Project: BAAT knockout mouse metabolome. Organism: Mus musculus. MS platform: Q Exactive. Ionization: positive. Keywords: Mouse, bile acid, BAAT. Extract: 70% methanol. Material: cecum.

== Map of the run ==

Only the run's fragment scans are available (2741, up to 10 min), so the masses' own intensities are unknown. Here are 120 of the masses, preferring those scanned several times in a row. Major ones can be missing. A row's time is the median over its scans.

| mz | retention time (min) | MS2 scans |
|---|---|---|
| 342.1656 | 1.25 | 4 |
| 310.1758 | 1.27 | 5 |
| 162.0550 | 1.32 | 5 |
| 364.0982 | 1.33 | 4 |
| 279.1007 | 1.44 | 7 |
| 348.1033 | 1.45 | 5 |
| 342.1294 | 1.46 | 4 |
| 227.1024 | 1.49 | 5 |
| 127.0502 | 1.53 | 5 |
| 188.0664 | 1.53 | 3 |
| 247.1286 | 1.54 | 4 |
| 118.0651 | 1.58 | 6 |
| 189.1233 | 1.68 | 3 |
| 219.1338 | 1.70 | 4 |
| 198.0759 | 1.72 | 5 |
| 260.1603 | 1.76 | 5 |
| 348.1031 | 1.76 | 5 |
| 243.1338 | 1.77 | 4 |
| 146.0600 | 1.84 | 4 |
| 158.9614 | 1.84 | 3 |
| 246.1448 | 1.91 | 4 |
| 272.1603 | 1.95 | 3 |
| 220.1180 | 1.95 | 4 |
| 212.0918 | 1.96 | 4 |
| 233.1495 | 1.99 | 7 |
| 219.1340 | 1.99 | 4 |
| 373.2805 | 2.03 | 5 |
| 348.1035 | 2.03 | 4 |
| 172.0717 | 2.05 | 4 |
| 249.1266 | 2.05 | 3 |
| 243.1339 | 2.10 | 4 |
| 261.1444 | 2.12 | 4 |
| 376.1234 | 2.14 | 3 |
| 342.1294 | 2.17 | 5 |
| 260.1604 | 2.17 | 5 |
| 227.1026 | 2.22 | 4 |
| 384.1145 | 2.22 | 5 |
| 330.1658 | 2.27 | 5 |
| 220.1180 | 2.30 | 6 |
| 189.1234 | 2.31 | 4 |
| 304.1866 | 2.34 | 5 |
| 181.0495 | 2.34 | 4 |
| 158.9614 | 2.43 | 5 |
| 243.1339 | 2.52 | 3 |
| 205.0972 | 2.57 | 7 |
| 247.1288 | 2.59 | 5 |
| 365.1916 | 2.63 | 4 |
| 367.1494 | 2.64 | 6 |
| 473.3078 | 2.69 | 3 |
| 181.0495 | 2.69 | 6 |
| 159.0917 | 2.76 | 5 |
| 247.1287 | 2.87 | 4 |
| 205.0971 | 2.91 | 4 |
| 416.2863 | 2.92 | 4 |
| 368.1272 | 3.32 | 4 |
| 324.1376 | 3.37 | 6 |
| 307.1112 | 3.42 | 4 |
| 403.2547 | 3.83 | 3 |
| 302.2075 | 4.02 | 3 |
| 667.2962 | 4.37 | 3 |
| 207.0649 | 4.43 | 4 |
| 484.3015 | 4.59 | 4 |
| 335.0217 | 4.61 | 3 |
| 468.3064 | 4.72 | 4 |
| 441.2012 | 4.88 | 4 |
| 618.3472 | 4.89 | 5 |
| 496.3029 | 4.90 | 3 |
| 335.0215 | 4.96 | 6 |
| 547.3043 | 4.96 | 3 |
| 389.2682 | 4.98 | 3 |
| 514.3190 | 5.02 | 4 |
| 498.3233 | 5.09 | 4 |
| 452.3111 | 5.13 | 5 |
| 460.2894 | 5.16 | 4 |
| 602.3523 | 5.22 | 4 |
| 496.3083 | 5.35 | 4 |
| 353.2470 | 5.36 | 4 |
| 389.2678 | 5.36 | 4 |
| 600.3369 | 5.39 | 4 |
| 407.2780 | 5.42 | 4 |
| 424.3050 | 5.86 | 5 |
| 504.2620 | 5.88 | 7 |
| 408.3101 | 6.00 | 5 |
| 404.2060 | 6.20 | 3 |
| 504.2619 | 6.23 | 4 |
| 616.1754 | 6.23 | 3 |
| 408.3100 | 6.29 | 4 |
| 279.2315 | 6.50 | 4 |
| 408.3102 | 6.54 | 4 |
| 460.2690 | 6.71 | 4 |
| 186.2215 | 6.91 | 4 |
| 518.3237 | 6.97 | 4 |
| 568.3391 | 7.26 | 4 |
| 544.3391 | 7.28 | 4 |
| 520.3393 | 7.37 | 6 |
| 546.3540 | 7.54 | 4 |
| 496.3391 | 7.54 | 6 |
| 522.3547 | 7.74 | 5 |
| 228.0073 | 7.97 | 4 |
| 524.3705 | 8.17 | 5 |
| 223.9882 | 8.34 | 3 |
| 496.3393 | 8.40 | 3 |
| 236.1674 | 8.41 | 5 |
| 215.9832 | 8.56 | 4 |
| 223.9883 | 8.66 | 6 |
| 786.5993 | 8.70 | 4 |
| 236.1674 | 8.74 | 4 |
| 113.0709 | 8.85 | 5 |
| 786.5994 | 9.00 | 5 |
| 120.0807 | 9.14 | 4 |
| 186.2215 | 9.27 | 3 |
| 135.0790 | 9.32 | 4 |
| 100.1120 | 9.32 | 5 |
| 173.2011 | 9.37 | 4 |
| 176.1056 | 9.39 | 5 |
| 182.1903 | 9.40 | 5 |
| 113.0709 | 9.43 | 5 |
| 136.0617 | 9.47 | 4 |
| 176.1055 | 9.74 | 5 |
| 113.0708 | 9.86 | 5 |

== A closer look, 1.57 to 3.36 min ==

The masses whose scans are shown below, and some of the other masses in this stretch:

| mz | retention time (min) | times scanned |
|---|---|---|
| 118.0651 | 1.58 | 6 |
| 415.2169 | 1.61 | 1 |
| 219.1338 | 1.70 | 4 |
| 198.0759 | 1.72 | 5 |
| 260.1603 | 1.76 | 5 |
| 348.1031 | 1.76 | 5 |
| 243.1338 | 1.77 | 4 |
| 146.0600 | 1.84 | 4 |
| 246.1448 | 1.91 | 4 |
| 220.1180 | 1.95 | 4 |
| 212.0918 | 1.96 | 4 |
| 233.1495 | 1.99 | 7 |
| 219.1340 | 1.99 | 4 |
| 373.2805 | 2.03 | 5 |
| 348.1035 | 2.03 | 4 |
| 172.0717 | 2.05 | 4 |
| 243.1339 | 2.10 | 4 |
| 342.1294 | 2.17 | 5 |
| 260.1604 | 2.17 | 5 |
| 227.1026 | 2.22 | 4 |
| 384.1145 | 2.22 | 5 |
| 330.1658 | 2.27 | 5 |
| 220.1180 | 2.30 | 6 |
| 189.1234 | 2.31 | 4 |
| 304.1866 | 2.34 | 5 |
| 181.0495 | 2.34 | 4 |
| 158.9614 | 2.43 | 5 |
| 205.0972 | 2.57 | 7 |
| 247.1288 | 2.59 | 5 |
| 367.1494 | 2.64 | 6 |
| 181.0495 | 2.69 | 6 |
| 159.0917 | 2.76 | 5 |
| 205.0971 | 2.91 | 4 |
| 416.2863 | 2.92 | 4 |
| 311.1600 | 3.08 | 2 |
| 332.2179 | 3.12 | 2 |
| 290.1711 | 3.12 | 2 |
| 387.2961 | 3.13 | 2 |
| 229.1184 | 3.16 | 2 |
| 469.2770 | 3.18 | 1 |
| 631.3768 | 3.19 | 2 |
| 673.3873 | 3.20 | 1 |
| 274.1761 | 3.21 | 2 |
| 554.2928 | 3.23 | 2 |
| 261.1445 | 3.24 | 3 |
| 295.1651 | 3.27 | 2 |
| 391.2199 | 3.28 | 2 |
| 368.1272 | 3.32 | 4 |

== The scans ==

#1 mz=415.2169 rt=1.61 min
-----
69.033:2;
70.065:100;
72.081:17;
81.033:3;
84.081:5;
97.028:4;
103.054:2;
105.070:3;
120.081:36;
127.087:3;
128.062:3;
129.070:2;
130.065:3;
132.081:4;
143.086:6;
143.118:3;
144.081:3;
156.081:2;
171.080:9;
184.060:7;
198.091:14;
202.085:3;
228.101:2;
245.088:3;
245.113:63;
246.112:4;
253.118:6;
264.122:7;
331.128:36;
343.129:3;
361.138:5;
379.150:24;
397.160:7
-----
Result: Low-mass fragments fit 143.086 C11H11+, 120.081 C8H10N+, 72.081 C4H10N+, 70.065 C4H8N+. Often a marker: 120.081 (phenylalanine immonium), 70.065 (proline immonium); isomers are possible. No formula scored well. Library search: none.

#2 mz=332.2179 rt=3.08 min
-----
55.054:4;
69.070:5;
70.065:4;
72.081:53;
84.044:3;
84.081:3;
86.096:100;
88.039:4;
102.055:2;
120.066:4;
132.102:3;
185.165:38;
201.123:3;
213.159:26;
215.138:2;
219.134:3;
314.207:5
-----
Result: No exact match. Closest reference: H-Leu-Ile-OH, CCC(C)C(NC(=O)C(N)CC(C)C)C(=O)O ([M+H]+ 245.1860), shifted by +87.0320 (+C3H5NO2). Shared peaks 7, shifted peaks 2. That gives C15H29N3O5 ([M+H]+). Treat the relationship as a lead only.
Annotated peaks: m/z 219.134 C9H19N2O4+; m/z 185.165 C10H21N2O+; m/z 132.102 C6H14NO2+; m/z 86.096 C5H12N+; m/z 84.081 C5H10N+; m/z 72.081 C4H10N+; m/z 70.065 C4H8N+; m/z 69.070 C5H9+; m/z 55.054 C4H7+

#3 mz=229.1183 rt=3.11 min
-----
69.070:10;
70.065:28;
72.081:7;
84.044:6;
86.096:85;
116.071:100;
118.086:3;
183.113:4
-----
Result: Likely formula C10H16N2O4 ([M+H]+, ion C10H17N2O4+).
Annotated peaks: m/z 183.113 C9H15N2O2+ loss of CH2O2; m/z 116.071 C5H10NO2+; m/z 86.096 C5H12N+; m/z 84.044 C4H6NO+; m/z 72.081 C4H10N+; m/z 70.065 C4H8N+; m/z 69.070 C5H9+
Ranked candidates for C10H16N2O4 [M+H]+: Pyroglutamylvaline, CC(C)C(NC(=O)C1CCC(=O)N1)C(=O)O 0.24; Hydroxyprolyl-Proline, O=C(O)C1CCCN1C(=O)C1CC(O)CN1 0.03; CC(C)C(N)C(=O)N1C(=O)CCC1C(=O)O 0.03; other 0.70

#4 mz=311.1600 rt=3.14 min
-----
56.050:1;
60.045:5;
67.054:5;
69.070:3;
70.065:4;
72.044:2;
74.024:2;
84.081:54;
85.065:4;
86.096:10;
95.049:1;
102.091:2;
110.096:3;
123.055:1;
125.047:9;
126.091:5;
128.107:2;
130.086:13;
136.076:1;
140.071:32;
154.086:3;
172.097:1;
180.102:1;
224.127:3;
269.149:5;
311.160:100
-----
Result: Likely formula C15H22N2O5 ([M+H]+, ion C15H23N2O5+).
Annotated peaks: m/z 311.160 C15H23N2O5+ precursor; m/z 269.149 C13H21N2O4+ loss of C2H2O; m/z 224.127 C12H18NO3+ loss of C3H5NO2; m/z 154.086 C8H12NO2+; m/z 140.071 C7H10NO2+; m/z 130.086 C6H12NO2+; m/z 128.107 C7H14NO+; m/z 126.091 C7H12NO+; m/z 125.047 C6H7NO2+•; m/z 110.096 C7H12N+; m/z 86.096 C5H12N+; m/z 85.065 C5H9O+; m/z 84.081 C5H10N+; m/z 72.044 C3H6NO+; m/z 70.065 C4H8N+; m/z 69.070 C5H9+; m/z 67.054 C5H7+; m/z 60.045 C2H6NO+
Ranked candidates for C15H22N2O5 [M+H]+: COc1cn(CCCCC(NC(C)=O)C(=O)O)c(C)cc1=O (in silico) 0.07; CCc1c(O)c(=O)ccn1CCCCC(NC(C)=O)C(=O)O (in silico) 0.03; other 0.90

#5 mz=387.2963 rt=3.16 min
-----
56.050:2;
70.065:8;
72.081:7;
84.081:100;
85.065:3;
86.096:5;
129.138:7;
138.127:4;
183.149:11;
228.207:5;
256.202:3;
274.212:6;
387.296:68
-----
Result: Likely formula C19H38N4O4 ([M+H]+, ion C19H39N4O4+). Likely class: Carboxylic acids and derivatives.
Annotated peaks: m/z 387.296 C19H39N4O4+ precursor; m/z 274.212 C13H28N3O3+; m/z 228.207 C12H26N3O+; m/z 183.149 C10H19N2O+; m/z 138.127 C9H16N+; m/z 129.138 C7H17N2+; m/z 86.096 C5H12N+; m/z 84.081 C5H10N+; m/z 72.081 C4H10N+; m/z 70.065 C4H8N+

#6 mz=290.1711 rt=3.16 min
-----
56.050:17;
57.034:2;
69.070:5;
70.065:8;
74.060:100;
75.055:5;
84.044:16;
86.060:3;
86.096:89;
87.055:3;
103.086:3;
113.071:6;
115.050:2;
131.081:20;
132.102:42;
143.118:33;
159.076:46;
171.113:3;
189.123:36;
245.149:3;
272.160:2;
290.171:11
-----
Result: Likely formula C12H23N3O5 ([M+H]+, ion C12H24N3O5+).
Annotated peaks: m/z 290.171 C12H24N3O5+ precursor; m/z 189.123 C8H17N2O3+; m/z 159.076 C6H11N2O3+; m/z 143.118 C7H15N2O+; m/z 132.102 C6H14NO2+; m/z 131.081 C5H11N2O2+; m/z 113.071 C5H9N2O+; m/z 86.096 C5H12N+; m/z 84.044 C4H6NO+; m/z 75.055 C2H7N2O+; m/z 74.060 C3H8NO+; m/z 70.065 C4H8N+; m/z 69.070 C5H9+; m/z 56.050 C3H6N+
Ranked candidates for C12H23N3O5 [M+H]+: Thr-Gly-Leu, CC(C)CC(NC(=O)CNC(=O)C(N)C(C)O)C(=O)O 0.29; Thr-Gly-Ile, CCC(C)C(NC(=O)CNC(=O)C(N)C(C)O)C(=O)O 0.13; other 0.58

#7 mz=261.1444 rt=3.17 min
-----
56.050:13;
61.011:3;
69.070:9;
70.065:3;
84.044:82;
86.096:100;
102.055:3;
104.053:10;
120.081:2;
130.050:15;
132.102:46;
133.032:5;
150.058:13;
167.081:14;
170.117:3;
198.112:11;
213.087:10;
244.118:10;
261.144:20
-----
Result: C11H20N2O5, [M+H]+: gamma-Glutamylleucine or an isomer (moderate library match). CC(C)CC(N=C(O)CCC(N)C(=O)O)C(=O)O.
Annotated peaks: m/z 261.144 C11H21N2O5+ precursor; m/z 244.118 C11H18NO5+ loss of NH3; m/z 198.112 C10H16NO3+ loss of CH5NO2; m/z 170.117 C9H16NO2+ loss of C2H5NO3; m/z 132.102 C6H14NO2+; m/z 130.050 C5H8NO3+; m/z 102.055 C4H8NO2+; m/z 86.096 C5H12N+; m/z 84.044 C4H6NO+; m/z 56.050 C3H6N+

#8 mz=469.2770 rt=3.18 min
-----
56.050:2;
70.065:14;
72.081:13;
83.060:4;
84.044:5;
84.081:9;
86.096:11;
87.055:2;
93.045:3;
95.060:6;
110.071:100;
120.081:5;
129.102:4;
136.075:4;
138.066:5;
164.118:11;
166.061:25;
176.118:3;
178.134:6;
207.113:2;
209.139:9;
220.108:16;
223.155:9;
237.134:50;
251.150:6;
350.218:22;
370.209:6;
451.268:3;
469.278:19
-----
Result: Likely formula C21H36N6O6 ([M+H]+, ion C21H37N6O6+).
Annotated peaks: m/z 469.278 C21H37N6O6+ precursor; m/z 370.209 C16H28N5O5+ loss of C5H9NO; m/z 350.218 C17H28N5O3+; m/z 237.134 C11H17N4O2+; m/z 223.155 C11H19N4O+; m/z 220.108 C11H14N3O2+; m/z 209.139 C10H17N4O+; m/z 178.134 C10H16N3+; m/z 166.061 C7H8N3O2+; m/z 164.118 C9H14N3+; m/z 138.066 C6H8N3O+; m/z 136.075 C8H10NO+; m/z 120.081 C8H10N+; m/z 110.071 C5H8N3+; m/z 95.060 C5H7N2+; m/z 86.096 C5H12N+; m/z 84.081 C5H10N+; m/z 84.044 C4H6NO+; m/z 83.060 C4H7N2+; m/z 72.081 C4H10N+; m/z 70.065 C4H8N+
Ranked candidates for C21H36N6O6 [M+H]+: CCC(C)C(NC(=O)C(Cc1cnc[nH]1)NC(=O)C(N)C(C)C)C(=O)NC(C(=O)O)C(C)O (in silico) 0.15; CC(C)CC(NC(=O)C(Cc1cnc[nH]1)NC(=O)C(N)C(C)C)C(=O)NC(C(=O)O)C(C)O (in silico) 0.05; other 0.80

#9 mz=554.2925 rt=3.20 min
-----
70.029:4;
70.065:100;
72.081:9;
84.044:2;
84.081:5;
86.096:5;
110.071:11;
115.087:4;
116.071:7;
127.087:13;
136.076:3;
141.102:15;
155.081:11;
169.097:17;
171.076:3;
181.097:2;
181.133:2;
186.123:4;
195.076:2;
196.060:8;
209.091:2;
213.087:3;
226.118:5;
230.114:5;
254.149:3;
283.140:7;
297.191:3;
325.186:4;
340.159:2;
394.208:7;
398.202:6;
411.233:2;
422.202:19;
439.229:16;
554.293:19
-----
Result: Likely formula C24H39N7O8 ([M+H]+, ion C24H40N7O8+).
Annotated peaks: m/z 554.293 C24H40N7O8+ precursor; m/z 439.229 C19H31N6O6+; m/z 422.202 C19H28N5O6+; m/z 398.202 C17H28N5O6+; m/z 394.208 C18H28N5O5+; m/z 226.118 C10H16N3O3+; m/z 196.060 C9H10NO4+; m/z 186.123 C8H16N3O2+; m/z 169.097 C8H13N2O2+; m/z 155.081 C7H11N2O2+; m/z 141.102 C7H13N2O+; m/z 127.087 C6H11N2O+; m/z 116.071 C5H10NO2+; m/z 110.071 C5H8N3+; m/z 86.096 C5H12N+; m/z 84.081 C5H10N+; m/z 72.081 C4H10N+; m/z 70.065 C4H8N+; m/z 70.029 C3H4NO+

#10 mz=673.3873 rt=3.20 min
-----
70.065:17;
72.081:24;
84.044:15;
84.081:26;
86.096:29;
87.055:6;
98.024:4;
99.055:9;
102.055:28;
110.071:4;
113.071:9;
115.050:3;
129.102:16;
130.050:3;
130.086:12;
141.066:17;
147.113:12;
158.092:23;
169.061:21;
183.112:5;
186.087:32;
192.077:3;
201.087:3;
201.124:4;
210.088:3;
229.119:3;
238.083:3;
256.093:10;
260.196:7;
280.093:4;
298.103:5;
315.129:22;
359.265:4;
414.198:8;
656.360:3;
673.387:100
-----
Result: Likely formula C29H52N8O10 ([M+H]+, ion C29H53N8O10+).
Annotated peaks: m/z 673.387 C29H53N8O10+ precursor; m/z 656.360 C29H50N7O10+ loss of NH3; m/z 414.198 C17H28N5O7+; m/z 298.103 C12H16N3O6+; m/z 260.196 C12H26N3O3+; m/z 256.093 C10H14N3O5+; m/z 201.124 C9H17N2O3+; m/z 201.087 C8H13N2O4+; m/z 192.077 C9H10N3O2+; m/z 186.087 C7H12N3O3+; m/z 183.112 C9H15N2O2+; m/z 169.061 C7H9N2O3+; m/z 158.092 C6H12N3O2+; m/z 147.113 C6H15N2O2+; m/z 141.066 C6H9N2O2+; m/z 130.086 C6H12NO2+; m/z 130.050 C5H8NO3+; m/z 129.102 C6H13N2O+; m/z 115.050 C4H7N2O2+; m/z 113.071 C5H9N2O+; m/z 110.071 C5H8N3+; m/z 102.055 C4H8NO2+; m/z 99.055 C4H7N2O+; m/z 98.024 C4H4NO2+; m/z 87.055 C3H7N2O+; m/z 86.096 C5H12N+; m/z 84.081 C5H10N+; m/z 84.044 C4H6NO+; m/z 72.081 C4H10N+; m/z 70.065 C4H8N+

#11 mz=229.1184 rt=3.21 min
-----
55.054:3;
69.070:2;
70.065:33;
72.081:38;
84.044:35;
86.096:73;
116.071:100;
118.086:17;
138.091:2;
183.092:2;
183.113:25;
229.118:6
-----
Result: Likely formula C10H16N2O4 ([M+H]+, ion C10H17N2O4+).
Annotated peaks: m/z 229.118 C10H17N2O4+ precursor; m/z 183.113 C9H15N2O2+ loss of CH2O2; m/z 118.086 C5H12NO2+; m/z 116.071 C5H10NO2+; m/z 86.096 C5H12N+; m/z 84.044 C4H6NO+; m/z 72.081 C4H10N+; m/z 70.065 C4H8N+
Ranked candidates for C10H16N2O4 [M+H]+: Pyroglutamylvaline, CC(C)C(NC(=O)C1CCC(=O)N1)C(=O)O 0.24; Hydroxyprolyl-Proline, O=C(O)C1CCCN1C(=O)C1CC(O)CN1 0.03; CC(C)C(N)C(=O)N1C(=O)CCC1C(=O)O 0.03; other 0.70

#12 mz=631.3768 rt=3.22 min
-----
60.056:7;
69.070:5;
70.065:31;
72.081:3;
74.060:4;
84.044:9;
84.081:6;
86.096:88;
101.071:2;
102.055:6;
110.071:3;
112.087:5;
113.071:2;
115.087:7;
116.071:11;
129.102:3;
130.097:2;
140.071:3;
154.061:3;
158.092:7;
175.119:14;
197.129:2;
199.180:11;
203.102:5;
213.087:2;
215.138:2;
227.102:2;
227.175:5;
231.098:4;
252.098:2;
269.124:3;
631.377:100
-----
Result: The ion is C27H51N8O9+.
Annotated peaks: m/z 631.377 C27H51N8O9+ precursor; m/z 231.098 C9H15N2O5+; m/z 227.175 C12H23N2O2+; m/z 203.102 C8H15N2O4+; m/z 199.180 C11H23N2O+; m/z 175.119 C6H15N4O2+; m/z 158.092 C6H12N3O2+; m/z 116.071 C5H10NO2+; m/z 115.087 C5H11N2O+; m/z 112.087 C5H10N3+; m/z 102.055 C4H8NO2+; m/z 86.096 C5H12N+; m/z 84.081 C5H10N+; m/z 84.044 C4H6NO+; m/z 74.060 C3H8NO+; m/z 70.065 C4H8N+; m/z 69.070 C5H9+

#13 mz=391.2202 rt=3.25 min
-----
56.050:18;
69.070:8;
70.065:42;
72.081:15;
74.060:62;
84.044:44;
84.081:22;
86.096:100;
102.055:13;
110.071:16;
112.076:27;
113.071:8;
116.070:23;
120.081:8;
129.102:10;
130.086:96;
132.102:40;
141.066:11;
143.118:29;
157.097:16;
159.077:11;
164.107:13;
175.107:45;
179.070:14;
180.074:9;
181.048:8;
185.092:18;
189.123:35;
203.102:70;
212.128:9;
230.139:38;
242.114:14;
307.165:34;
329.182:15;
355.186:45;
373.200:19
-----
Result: Likely formula C16H30N4O7 ([M+H]+, ion C16H31N4O7+). Likely class: Polypeptides.
Annotated peaks: m/z 329.182 C14H25N4O5+ loss of C2H6O2; m/z 242.114 C10H16N3O4+; m/z 230.139 C11H20NO4+; m/z 212.128 C11H18NO3+; m/z 203.102 C8H15N2O4+; m/z 189.123 C8H17N2O3+; m/z 185.092 C8H13N2O3+; m/z 179.070 C10H11O3+; m/z 175.107 C7H15N2O3+; m/z 164.107 C10H14NO+; m/z 159.077 C6H11N2O3+; m/z 157.097 C7H13N2O2+; m/z 143.118 C7H15N2O+; m/z 141.066 C6H9N2O2+; m/z 132.102 C6H14NO2+; m/z 130.086 C6H12NO2+; m/z 129.102 C6H13N2O+; m/z 120.081 C8H10N+; m/z 116.070 C5H10NO2+; m/z 113.071 C5H9N2O+; m/z 112.076 C6H10NO+; m/z 110.071 C5H8N3+; m/z 102.055 C4H8NO2+; m/z 86.096 C5H12N+; m/z 84.081 C5H10N+; m/z 84.044 C4H6NO+; m/z 74.060 C3H8NO+; m/z 72.081 C4H10N+; m/z 70.065 C4H8N+; m/z 69.070 C5H9+; m/z 56.050 C3H6N+
Ranked candidates for C16H30N4O7 [M+H]+: CCC(C)C(NC(=O)CNC(=O)C(NC(=O)C(N)C(C)O)C(C)O)C(=O)O (in silico) 0.05; CC(C)CC(NC(=O)CNC(=O)C(NC(=O)C(N)C(C)O)C(C)O)C(=O)O (in silico) 0.05; other 0.90

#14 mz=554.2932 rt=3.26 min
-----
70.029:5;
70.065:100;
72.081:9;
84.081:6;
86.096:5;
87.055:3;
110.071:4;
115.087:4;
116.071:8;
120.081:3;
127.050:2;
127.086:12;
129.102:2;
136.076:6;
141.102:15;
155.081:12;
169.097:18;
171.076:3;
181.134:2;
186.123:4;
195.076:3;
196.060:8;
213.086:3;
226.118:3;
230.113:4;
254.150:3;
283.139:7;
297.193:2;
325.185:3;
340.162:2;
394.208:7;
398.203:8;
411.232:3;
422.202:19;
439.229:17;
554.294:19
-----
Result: Likely formula C24H39N7O8 ([M+H]+, ion C24H40N7O8+).
Annotated peaks: m/z 554.294 C24H40N7O8+ precursor; m/z 439.229 C19H31N6O6+; m/z 422.202 C19H28N5O6+; m/z 398.203 C17H28N5O6+; m/z 394.208 C18H28N5O5+; m/z 230.113 C9H16N3O4+; m/z 196.060 C9H10NO4+; m/z 186.123 C8H16N3O2+; m/z 169.097 C8H13N2O2+; m/z 155.081 C7H11N2O2+; m/z 141.102 C7H13N2O+; m/z 136.076 C8H10NO+; m/z 127.086 C6H11N2O+; m/z 116.071 C5H10NO2+; m/z 115.087 C5H11N2O+; m/z 110.071 C5H8N3+; m/z 86.096 C5H12N+; m/z 84.081 C5H10N+; m/z 72.081 C4H10N+; m/z 70.065 C4H8N+; m/z 70.029 C3H4NO+

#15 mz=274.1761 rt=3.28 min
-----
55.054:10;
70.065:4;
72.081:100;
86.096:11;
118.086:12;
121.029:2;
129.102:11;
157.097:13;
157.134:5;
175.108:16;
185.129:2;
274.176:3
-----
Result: Likely formula C12H23N3O4 ([M+H]+, ion C12H24N3O4+).
Annotated peaks: m/z 274.176 C12H24N3O4+ precursor; m/z 175.108 C7H15N2O3+ loss of C5H9NO; m/z 157.134 C8H17N2O+; m/z 157.097 C7H13N2O2+; m/z 129.102 C6H13N2O+; m/z 118.086 C5H12NO2+; m/z 86.096 C5H12N+; m/z 72.081 C4H10N+; m/z 70.065 C4H8N+; m/z 55.054 C4H7+
Ranked candidates for C12H23N3O4 [M+H]+: Val-Gly-Val, CC(C)C(N)C(=O)NCC(=O)NC(C(=O)O)C(C)C 0.39; Gly-Val-Val, CC(C)C(NC(=O)C(NC(=O)CN)C(C)C)C(=O)O 0.04; other 0.57

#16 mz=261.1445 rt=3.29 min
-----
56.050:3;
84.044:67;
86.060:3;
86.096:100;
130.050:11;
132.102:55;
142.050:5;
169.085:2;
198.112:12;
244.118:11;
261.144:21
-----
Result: [M+H]+ of gamma-Glutamylleucine (C11H20N2O5); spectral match. CC(C)CC(N=C(O)CCC(N)C(=O)O)C(=O)O A positional isomer or stereoisomer could give the same spectrum.
Annotated peaks: m/z 261.144 C11H21N2O5+ precursor; m/z 244.118 C11H18NO5+ loss of NH3; m/z 198.112 C10H16NO3+ loss of CH5NO2; m/z 169.085 C9H13O3+ loss of C2H8N2O2; m/z 142.050 C6H8NO3+; m/z 132.102 C6H14NO2+; m/z 130.050 C5H8NO3+; m/z 86.096 C5H12N+; m/z 86.060 C4H8NO+; m/z 84.044 C4H6NO+; m/z 56.050 C3H6N+

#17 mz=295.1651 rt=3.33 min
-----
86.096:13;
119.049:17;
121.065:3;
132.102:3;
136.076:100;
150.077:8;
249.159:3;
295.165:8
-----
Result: H-Tyr-Leu-OH, CC(C)CC(NC(=O)C(N)Cc1ccc(O)cc1)C(=O)O or a close isomer (C15H22N2O4, [M+H]+).
Annotated peaks: m/z 295.165 C15H23N2O4+ precursor; m/z 136.076 C8H10NO+; m/z 119.049 C8H7O+; m/z 86.096 C5H12N+
Ranked candidates for C15H22N2O4 [M+H]+: H-Tyr-Leu-OH, CC(C)CC(NC(=O)C(N)Cc1ccc(O)cc1)C(=O)O 0.39; H-Tyr-Ile-OH, CCC(C)C(NC(=O)C(N)Cc1ccc(O)cc1)C(=O)O 0.09; other 0.52

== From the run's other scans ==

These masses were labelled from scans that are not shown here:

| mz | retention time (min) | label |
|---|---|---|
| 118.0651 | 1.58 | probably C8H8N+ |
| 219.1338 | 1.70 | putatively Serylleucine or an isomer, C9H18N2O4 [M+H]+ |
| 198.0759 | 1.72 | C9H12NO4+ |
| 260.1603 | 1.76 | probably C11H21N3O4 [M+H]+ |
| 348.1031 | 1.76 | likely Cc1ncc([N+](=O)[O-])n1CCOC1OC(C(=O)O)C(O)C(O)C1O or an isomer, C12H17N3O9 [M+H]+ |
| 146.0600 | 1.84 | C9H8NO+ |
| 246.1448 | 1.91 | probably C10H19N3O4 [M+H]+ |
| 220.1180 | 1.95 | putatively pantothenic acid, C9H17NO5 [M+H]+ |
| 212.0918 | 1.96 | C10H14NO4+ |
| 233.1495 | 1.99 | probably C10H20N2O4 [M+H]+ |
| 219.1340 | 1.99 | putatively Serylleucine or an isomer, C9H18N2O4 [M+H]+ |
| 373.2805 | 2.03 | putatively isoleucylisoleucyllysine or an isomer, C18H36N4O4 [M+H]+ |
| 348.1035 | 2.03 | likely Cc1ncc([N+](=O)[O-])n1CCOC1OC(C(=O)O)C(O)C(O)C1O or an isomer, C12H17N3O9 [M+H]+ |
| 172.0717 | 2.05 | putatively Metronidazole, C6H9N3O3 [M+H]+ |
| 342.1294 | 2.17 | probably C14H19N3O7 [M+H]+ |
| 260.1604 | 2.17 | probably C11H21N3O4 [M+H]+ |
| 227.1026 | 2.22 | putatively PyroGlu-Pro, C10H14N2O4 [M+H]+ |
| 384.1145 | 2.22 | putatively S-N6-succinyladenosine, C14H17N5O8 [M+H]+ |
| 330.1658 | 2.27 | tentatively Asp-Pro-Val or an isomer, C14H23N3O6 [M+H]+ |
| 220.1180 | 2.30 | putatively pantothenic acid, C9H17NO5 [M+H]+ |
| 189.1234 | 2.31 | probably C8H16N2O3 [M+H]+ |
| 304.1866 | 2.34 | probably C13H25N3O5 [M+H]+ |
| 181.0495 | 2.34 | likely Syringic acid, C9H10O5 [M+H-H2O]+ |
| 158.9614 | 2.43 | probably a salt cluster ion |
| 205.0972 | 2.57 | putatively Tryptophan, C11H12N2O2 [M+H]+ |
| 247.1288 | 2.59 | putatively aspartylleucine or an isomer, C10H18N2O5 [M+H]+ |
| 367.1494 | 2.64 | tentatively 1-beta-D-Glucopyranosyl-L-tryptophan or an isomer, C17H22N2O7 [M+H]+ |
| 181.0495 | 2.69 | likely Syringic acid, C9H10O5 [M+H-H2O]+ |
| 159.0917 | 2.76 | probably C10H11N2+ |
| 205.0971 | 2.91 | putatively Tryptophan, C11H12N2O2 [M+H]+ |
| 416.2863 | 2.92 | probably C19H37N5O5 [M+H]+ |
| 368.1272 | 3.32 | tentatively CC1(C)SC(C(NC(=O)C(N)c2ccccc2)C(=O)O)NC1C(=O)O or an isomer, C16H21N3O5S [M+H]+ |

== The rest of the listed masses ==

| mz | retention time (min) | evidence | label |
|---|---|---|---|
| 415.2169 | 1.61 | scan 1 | unknown |
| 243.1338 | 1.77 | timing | probably [M+H-NH3]+ of the molecule that gives 260.1603 (C11H21N3O4) |
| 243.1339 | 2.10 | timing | probably [M+H-NH3]+ of the molecule that gives 260.1604 (C11H21N3O4) |
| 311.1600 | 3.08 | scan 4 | probably C15H22N2O5 [M+H]+ |
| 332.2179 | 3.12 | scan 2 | probably C15H29N3O5 [M+H]+ |
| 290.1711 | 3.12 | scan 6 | probably C12H23N3O5 [M+H]+ |
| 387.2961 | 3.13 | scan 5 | probably C19H38N4O4 [M+H]+ |
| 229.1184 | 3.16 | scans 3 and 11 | probably C10H16N2O4 [M+H]+ |
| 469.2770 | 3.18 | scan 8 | probably C21H36N6O6 [M+H]+ |
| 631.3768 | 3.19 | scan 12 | C27H51N8O9+ |
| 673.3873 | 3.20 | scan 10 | probably C29H52N8O10 [M+H]+ |
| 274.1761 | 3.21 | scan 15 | probably C12H23N3O4 [M+H]+ |
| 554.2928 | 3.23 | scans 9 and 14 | probably C24H39N7O8 [M+H]+ |
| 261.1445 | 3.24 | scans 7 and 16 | putatively gamma-Glutamylleucine or an isomer, C11H20N2O5 [M+H]+ |
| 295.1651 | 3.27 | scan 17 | H-Tyr-Leu-OH or an isomer, C15H22N2O4 [M+H]+ |
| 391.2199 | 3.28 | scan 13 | probably C16H30N4O7 [M+H]+ |

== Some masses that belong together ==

- At 1.76 min, 2 masses probably come from one molecule, C11H21N3O4: 260.1603 [M+H]+ and 243.1338 [M+H-NH3]+.
- At 2.17 min, 2 masses probably come from one molecule, C11H21N3O4: 260.1604 [M+H]+ and 243.1339 [M+H-NH3]+.